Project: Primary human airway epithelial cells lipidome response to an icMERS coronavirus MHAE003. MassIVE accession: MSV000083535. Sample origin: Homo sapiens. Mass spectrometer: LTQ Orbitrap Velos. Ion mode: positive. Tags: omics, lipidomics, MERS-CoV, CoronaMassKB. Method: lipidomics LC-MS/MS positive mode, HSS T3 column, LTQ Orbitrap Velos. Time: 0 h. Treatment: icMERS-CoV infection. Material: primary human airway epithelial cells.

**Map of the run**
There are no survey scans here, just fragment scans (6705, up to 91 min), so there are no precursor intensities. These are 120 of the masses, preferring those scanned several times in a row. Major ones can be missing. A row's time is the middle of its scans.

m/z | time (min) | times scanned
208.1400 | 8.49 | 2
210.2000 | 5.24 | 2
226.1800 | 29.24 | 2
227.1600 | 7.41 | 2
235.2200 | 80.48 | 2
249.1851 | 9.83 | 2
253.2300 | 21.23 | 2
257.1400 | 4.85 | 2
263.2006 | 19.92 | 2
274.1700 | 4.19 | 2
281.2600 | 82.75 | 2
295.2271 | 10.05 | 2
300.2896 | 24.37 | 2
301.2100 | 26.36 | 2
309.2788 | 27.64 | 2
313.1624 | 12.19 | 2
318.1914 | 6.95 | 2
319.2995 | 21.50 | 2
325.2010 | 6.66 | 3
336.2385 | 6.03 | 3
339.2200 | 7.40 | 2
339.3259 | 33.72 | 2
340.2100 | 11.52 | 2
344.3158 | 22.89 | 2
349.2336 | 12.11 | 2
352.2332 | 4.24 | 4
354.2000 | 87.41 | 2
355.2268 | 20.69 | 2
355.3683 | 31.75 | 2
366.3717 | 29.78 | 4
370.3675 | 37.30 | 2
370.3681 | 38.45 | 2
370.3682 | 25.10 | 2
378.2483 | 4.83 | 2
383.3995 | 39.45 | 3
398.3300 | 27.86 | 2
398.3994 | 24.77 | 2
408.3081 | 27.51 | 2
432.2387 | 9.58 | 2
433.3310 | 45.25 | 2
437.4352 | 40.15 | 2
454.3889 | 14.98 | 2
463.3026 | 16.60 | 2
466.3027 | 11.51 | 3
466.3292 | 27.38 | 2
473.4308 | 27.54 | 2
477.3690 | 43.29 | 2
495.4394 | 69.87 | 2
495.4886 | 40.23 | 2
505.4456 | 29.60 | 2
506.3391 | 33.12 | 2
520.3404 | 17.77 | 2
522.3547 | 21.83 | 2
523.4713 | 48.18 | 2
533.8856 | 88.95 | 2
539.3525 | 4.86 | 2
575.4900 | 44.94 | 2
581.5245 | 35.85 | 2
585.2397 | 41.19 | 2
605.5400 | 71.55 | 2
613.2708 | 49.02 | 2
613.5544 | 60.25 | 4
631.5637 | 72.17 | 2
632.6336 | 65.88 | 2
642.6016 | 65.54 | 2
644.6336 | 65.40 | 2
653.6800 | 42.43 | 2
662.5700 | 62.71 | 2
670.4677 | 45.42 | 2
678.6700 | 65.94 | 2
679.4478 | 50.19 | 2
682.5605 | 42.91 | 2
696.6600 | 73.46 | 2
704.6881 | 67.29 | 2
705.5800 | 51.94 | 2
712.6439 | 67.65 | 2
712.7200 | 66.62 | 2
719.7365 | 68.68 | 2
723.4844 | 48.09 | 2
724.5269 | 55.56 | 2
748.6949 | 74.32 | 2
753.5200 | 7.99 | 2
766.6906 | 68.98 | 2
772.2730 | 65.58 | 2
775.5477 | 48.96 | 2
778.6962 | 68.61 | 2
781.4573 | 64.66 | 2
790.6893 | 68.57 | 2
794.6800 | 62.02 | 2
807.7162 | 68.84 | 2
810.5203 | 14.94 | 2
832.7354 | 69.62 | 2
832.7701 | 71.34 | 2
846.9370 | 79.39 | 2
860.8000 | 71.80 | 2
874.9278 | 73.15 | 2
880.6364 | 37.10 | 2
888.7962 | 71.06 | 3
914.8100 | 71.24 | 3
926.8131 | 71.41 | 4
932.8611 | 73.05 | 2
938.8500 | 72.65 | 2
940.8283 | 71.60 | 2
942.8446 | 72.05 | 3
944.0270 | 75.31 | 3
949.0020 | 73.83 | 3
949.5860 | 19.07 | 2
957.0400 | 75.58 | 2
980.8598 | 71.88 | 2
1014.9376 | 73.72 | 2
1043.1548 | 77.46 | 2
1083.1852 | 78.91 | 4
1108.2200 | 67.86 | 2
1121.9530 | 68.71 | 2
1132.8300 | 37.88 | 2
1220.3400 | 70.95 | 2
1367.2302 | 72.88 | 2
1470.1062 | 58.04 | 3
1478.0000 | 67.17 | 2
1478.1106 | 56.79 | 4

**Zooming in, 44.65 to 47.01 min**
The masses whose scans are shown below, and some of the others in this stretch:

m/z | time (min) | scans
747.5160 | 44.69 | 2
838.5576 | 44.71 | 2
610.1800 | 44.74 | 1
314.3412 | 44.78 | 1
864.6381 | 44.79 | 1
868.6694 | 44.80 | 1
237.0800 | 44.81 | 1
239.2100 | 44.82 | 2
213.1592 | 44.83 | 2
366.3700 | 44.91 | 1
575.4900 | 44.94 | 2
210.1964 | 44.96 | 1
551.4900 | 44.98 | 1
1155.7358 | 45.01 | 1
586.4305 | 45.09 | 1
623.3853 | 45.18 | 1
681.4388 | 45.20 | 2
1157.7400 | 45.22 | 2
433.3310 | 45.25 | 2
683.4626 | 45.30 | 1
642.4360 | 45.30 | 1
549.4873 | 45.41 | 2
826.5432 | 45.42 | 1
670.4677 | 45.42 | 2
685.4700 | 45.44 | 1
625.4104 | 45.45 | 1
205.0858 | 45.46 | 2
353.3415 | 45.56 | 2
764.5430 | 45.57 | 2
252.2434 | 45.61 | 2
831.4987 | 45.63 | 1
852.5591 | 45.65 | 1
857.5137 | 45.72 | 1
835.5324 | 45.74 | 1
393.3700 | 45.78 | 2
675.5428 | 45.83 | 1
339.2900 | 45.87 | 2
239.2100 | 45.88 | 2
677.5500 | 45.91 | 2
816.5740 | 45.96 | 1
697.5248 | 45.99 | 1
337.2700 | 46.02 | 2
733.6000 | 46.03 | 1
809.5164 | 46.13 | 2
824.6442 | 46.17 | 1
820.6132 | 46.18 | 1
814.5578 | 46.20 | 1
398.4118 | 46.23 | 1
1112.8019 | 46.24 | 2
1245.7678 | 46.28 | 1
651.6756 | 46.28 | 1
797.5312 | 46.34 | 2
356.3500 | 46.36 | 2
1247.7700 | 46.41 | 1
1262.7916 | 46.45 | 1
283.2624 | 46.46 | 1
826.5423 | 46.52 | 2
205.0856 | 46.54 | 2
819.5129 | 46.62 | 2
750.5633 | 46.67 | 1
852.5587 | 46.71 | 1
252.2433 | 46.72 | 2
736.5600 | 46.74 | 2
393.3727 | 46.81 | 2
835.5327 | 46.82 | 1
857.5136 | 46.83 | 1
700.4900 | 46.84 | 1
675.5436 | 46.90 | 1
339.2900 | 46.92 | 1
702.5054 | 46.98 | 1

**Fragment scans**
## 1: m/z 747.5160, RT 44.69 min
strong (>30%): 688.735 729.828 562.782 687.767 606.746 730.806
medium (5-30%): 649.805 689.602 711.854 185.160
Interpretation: Ion formula probably C40H76O10P+. This ion alone may not settle the call. Some main peaks are unassigned, so the spectrum may be mixed.

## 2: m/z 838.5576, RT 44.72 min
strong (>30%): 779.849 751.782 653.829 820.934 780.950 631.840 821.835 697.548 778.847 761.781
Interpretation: Ion formula probably C46H81NO10P+.

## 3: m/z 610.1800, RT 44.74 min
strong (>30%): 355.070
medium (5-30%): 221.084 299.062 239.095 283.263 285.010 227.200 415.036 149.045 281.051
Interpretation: Likely siloxane background ion. This scan alone may not settle the call. Confidence 0.82.

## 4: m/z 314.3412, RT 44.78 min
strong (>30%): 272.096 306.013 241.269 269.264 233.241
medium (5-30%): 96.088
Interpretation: Ion formula probably C20H44NO+. Some main peaks are unassigned, so the spectrum may be mixed.

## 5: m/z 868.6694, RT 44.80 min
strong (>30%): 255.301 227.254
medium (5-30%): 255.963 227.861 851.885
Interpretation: Ion formula probably C46H94NO13+. This scan alone may not settle the call. Some main peaks are unassigned, so the spectrum may be mixed.

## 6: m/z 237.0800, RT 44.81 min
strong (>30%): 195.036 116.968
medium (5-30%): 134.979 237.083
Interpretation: Likely inorganic or metal-containing ion. Confidence 0.93.

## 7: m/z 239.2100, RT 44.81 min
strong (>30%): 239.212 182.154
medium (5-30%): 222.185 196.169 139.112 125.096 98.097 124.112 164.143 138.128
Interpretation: Ion formula C14H27N2O+; adduct and structure open. Confidence 0.95.
Peaks:
m/z 98.097 C6H12N+ loss of C8H15NO
m/z 124.112 C8H14N+ loss of C6H13NO
m/z 125.096 C8H13O+ loss of C6H14N2
m/z 138.128 C9H16N+ loss of C5H11NO
m/z 139.112 C9H15O+ loss of C5H12N2
m/z 164.143 C11H18N+ loss of C3H9NO
m/z 182.154 C11H20NO+ loss of C3H7N
m/z 196.169 C12H22NO+ loss of C2H5N
m/z 222.185 C14H24NO+ loss of NH3
m/z 239.212 C14H27N2O+ precursor

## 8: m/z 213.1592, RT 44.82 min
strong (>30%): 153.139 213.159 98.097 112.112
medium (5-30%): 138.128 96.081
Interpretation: C11H21N2O2+; most likely C11H20N2O2 as [M+H]+. No structure assigned. Confidence 0.90.
Peaks:
m/z 96.081 C6H10N+ loss of C5H11NO2
m/z 98.097 C6H12N+ loss of C5H9NO2
m/z 112.112 C7H14N+ loss of C4H7NO2
m/z 138.128 C9H16N+ loss of C2H5NO2
m/z 153.139 C9H17N2+ loss of C2H4O2
m/z 213.159 C11H21N2O2+ precursor

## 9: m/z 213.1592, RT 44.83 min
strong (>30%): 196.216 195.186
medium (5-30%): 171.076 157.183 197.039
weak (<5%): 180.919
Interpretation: Ion formula probably C11H21N2O2+. This scan alone may not settle the call. Some main peaks are unassigned, so the spectrum may be mixed.

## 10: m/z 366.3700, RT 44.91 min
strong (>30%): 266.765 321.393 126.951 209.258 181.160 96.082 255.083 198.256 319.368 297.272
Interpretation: Ion formula probably C24H48NO+. This scan alone may not settle the call. Some main peaks are unassigned, so the spectrum may be mixed.

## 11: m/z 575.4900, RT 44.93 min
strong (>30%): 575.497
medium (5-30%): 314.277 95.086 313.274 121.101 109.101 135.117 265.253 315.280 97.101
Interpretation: By mass alone: 135.117 C10H15+, 121.101 C9H13+, 109.101 C8H13+, 97.101 C7H13+, 95.086 C7H11+.

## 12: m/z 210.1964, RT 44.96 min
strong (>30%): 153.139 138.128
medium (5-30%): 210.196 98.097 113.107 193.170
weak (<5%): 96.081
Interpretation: C12H24N3+; most likely C12H23N3 as [M+H]+. No structure assigned. Confidence 0.85.
Peaks:
m/z 96.081 C6H10N+ loss of C6H14N2
m/z 98.097 C6H12N+ loss of C6H12N2
m/z 113.107 C6H13N2+ loss of C6H11N
m/z 138.128 C9H16N+ loss of C3H8N2
m/z 153.139 C9H17N2+ loss of C3H7N
m/z 193.170 C12H21N2+ loss of NH3
m/z 210.196 C12H24N3+ precursor

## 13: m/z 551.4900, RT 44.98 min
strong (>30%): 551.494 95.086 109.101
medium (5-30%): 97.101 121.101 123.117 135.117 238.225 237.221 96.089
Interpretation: By mass alone: 135.117 C10H15+, 123.117 C9H15+, 121.101 C9H13+, 109.101 C8H13+, 97.101 C7H13+, 95.086 C7H11+.

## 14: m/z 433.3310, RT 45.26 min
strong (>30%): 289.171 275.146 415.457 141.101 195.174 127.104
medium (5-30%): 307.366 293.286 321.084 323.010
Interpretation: Ion formula probably C27H45O4+. This scan alone may not settle the call. Some main peaks are unassigned, so the spectrum may be mixed.

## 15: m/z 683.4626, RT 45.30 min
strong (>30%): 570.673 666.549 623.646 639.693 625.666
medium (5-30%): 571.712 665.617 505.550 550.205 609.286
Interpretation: Ion formula C40H63N2O7+; adduct and structure open. This ion alone may not settle the call. Some main peaks are unassigned, so the spectrum may be mixed.

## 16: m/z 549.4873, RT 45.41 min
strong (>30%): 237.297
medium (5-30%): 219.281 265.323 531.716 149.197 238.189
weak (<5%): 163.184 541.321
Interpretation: Ion formula C35H65O4+; adduct and structure open. This scan alone may not settle the call.

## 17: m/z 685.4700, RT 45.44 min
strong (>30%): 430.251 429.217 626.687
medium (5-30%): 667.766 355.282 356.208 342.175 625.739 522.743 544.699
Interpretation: Likely siloxane background ion. This scan alone may not settle the call. Confidence 0.93.

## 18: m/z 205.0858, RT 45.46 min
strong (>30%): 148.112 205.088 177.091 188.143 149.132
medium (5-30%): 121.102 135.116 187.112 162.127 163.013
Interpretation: Ion formula probably C12H13O3+. The call may need more than this one scan.

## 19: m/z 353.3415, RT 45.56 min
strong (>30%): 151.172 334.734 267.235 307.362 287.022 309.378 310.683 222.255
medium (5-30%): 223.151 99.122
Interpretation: Ion formula C23H45O2+; adduct and structure open. This scan alone may not settle the call. Some main peaks are unassigned, so the spectrum may be mixed.

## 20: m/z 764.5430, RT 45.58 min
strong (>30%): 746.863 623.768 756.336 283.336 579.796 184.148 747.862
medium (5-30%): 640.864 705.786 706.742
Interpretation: Ion formula probably C40H79NO10P+. Some main peaks are unassigned, so the spectrum may be mixed.

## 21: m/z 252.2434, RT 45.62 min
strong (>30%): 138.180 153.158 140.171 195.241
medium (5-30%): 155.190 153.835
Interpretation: Ion formula C15H30N3+; adduct and structure open. This scan alone may not settle the call. Some main peaks are unassigned, so the spectrum may be mixed.

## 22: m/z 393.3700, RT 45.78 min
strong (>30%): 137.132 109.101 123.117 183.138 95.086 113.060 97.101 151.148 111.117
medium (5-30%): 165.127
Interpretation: Ion formula probably C26H49O2+. Confidence 0.82.
Peaks:
m/z 95.086 C7H11+
m/z 97.101 C7H13+
m/z 109.101 C8H13+
m/z 111.117 C8H15+
m/z 113.060 C6H9O2+
m/z 123.117 C9H15+
m/z 137.132 C10H17+
m/z 151.148 C11H19+
m/z 165.127 C11H17O+
m/z 183.138 C11H19O2+

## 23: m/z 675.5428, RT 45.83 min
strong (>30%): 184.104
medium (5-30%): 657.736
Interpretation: Ion formula probably C37H76N2O6P+. This scan alone may not settle the call. Some main peaks are unassigned, so the spectrum may be mixed.

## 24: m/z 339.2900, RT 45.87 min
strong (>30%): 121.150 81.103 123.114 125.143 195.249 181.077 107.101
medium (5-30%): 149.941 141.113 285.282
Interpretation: Ion formula C21H39O3+; adduct and structure open. This scan alone may not settle the call. Some main peaks are unassigned, so the spectrum may be mixed.

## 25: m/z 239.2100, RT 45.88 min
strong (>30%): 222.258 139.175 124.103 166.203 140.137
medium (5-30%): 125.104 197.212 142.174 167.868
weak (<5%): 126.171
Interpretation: Ion formula C14H27N2O+; adduct and structure open. This scan alone may not settle the call. Some main peaks are unassigned, so the spectrum may be mixed.

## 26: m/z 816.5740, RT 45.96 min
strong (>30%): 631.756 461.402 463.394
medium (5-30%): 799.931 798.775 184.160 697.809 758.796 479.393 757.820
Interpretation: Ion formula probably C44H83NO10P+. Some main peaks are unassigned, so the spectrum may be mixed.

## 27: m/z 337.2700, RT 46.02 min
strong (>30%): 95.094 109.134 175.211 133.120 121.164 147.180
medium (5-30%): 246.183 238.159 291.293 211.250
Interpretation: Ion formula C21H37O3+; adduct and structure open. This scan alone may not settle the call. Some main peaks are unassigned, so the spectrum may be mixed.

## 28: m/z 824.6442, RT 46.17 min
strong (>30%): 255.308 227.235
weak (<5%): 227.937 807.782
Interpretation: Ion formula probably C44H90NO12+. This scan alone may not settle the call. Some main peaks are unassigned, so the spectrum may be mixed.

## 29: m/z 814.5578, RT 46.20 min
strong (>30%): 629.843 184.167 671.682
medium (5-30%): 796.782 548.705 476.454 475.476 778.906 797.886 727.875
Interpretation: Ion formula probably C44H81NO10P+. Some main peaks are unassigned, so the spectrum may be mixed.

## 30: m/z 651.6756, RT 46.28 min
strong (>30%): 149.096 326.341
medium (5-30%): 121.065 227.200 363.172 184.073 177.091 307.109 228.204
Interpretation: Ion formula probably C42H87N2O2+. Confidence 0.80.
Peaks:
m/z 121.065 C8H9O+
m/z 149.096 C10H13O+
m/z 227.200 C14H27O2+
m/z 326.341 C21H44NO+

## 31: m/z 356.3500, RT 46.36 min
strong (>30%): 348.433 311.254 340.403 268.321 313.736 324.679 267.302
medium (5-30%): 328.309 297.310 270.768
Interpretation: Ion formula C22H46NO2+; adduct and structure open. This scan alone may not settle the call. Some main peaks are unassigned, so the spectrum may be mixed.

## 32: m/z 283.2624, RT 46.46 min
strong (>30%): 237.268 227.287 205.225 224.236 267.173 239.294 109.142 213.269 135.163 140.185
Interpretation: Ion formula probably C18H35O2+. This scan alone may not settle the call. Some main peaks are unassigned, so the spectrum may be mixed.

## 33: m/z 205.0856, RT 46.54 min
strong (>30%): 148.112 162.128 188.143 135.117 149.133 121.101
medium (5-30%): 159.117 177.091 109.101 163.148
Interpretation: Ion formula probably C12H13O3+. The call may need more than this one scan.

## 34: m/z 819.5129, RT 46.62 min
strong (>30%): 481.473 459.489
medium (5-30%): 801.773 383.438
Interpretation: Ion formula probably C44H77NaO10P+. This scan alone may not settle the call. Confidence 0.71.

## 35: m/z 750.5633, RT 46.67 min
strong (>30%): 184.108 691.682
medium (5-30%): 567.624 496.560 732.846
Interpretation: Ion formula probably C40H81NO9P+. This scan alone may not settle the call.

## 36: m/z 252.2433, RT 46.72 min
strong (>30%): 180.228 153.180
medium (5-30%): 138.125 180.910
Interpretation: Ion formula C15H30N3+; adduct and structure open. This scan alone may not settle the call. Some main peaks are unassigned, so the spectrum may be mixed.

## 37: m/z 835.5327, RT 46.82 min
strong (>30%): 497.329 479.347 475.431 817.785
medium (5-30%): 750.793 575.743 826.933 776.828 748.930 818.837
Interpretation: Ion formula probably C48H76NaO10+. This scan alone may not settle the call. Confidence 0.75.
Peaks:
m/z 479.347 C30H48NaO3+

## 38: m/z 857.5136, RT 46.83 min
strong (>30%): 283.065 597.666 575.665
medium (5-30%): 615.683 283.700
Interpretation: Ion formula probably C43H79NaO13P+. This scan alone may not settle the call. Some main peaks are unassigned, so the spectrum may be mixed.

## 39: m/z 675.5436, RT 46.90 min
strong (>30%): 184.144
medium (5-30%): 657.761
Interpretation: Ion formula probably C37H76N2O6P+. This scan alone may not settle the call.

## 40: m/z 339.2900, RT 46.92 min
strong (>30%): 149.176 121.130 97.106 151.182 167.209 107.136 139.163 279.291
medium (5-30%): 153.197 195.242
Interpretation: Ion formula probably C21H39O3+. This scan alone may not settle the call. Some main peaks are unassigned, so the spectrum may be mixed.

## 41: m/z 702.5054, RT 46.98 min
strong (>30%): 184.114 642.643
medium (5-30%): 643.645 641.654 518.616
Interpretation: Ion formula probably C38H73NO8P+. This scan alone may not settle the call. Some main peaks are unassigned, so the spectrum may be mixed.

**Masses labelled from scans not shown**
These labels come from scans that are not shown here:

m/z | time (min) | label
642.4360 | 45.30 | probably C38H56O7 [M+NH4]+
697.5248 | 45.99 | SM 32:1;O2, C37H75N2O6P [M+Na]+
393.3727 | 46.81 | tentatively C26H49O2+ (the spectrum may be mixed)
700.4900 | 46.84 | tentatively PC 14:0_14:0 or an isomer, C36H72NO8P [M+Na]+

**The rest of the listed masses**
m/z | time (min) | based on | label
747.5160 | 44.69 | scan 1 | tentatively C40H76O10P+ (the spectrum may be mixed)
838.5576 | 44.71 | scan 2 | tentatively C46H81NO10P+
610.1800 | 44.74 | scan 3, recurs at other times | probably a siloxane background ion (perhaps background, or a peak's tail)
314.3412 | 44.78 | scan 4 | tentatively C20H44NO+ (the spectrum may be mixed)
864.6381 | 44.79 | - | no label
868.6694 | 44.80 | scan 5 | tentatively C46H94NO13+ (the spectrum may be mixed)
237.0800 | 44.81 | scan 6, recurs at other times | probably an inorganic or metal-containing ion (perhaps background, or a peak's tail)
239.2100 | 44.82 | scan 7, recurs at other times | C14H27N2O+ (perhaps background, or a peak's tail)
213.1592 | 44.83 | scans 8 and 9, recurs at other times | probably C11H20N2O2 [M+H]+ (perhaps background, or a peak's tail)
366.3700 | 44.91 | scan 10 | tentatively C24H48NO+ (the spectrum may be mixed)
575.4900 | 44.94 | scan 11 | no label
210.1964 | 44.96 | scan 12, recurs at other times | probably C12H23N3 [M+H]+ (perhaps background, or a peak's tail)
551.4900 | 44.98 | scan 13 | no label
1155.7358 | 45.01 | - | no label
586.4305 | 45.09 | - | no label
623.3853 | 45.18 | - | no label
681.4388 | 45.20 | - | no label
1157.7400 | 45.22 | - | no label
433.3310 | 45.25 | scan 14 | tentatively C27H45O4+ (the spectrum may be mixed)
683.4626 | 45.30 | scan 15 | probably C40H63N2O7+ (the spectrum may be mixed)
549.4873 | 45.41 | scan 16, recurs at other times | probably C35H65O4+ (perhaps background, or a peak's tail)
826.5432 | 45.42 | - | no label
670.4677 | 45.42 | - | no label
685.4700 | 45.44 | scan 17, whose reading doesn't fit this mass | no label
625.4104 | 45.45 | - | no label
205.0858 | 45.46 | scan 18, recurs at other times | tentatively C12H13O3+ (perhaps background, or a peak's tail)
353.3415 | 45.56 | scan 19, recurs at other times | probably C23H45O2+ (the spectrum may be mixed) (perhaps background, or a peak's tail)
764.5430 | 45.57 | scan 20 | tentatively C40H79NO10P+ (the spectrum may be mixed)
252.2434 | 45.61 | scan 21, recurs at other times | probably C15H30N3+ (the spectrum may be mixed) (perhaps background, or a peak's tail)
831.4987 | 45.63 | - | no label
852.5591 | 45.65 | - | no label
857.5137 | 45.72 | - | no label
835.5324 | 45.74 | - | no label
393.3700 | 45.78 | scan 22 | tentatively C26H49O2+
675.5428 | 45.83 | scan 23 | tentatively C37H76N2O6P+ (the spectrum may be mixed)
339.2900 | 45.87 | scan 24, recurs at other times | probably C21H39O3+ (the spectrum may be mixed) (perhaps background, or a peak's tail)
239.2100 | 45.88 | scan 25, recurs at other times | probably C14H27N2O+ (the spectrum may be mixed) (perhaps background, or a peak's tail)
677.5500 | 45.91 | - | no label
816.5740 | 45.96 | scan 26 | tentatively C44H83NO10P+ (the spectrum may be mixed)
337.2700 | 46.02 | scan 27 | probably C21H37O3+ (the spectrum may be mixed)
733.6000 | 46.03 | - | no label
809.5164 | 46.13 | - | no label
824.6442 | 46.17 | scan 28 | tentatively C44H90NO12+ (the spectrum may be mixed)
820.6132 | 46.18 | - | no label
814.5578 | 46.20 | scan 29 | tentatively C44H81NO10P+ (the spectrum may be mixed)
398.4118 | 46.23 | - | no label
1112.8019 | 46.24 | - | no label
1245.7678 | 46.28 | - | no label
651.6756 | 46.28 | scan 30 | tentatively C42H87N2O2+
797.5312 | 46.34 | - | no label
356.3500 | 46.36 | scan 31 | probably C22H46NO2+ (the spectrum may be mixed)
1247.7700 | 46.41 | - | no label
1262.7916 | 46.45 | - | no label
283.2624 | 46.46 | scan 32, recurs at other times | tentatively C18H35O2+ (the spectrum may be mixed) (perhaps background, or a peak's tail)
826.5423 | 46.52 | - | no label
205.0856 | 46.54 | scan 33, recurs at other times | tentatively C12H13O3+ (perhaps background, or a peak's tail)
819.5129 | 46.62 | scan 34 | tentatively C44H77NaO10P+
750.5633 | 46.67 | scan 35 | tentatively C40H81NO9P+
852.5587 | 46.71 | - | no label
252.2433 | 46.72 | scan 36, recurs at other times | probably C15H30N3+ (the spectrum may be mixed) (perhaps background, or a peak's tail)
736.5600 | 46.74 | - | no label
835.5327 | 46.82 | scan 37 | tentatively C48H76NaO10+
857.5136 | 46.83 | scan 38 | tentatively C43H79NaO13P+ (the spectrum may be mixed)
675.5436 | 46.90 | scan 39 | tentatively C37H76N2O6P+
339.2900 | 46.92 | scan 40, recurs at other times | tentatively C21H39O3+ (the spectrum may be mixed) (perhaps background, or a peak's tail)
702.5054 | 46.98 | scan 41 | tentatively C38H73NO8P+ (the spectrum may be mixed)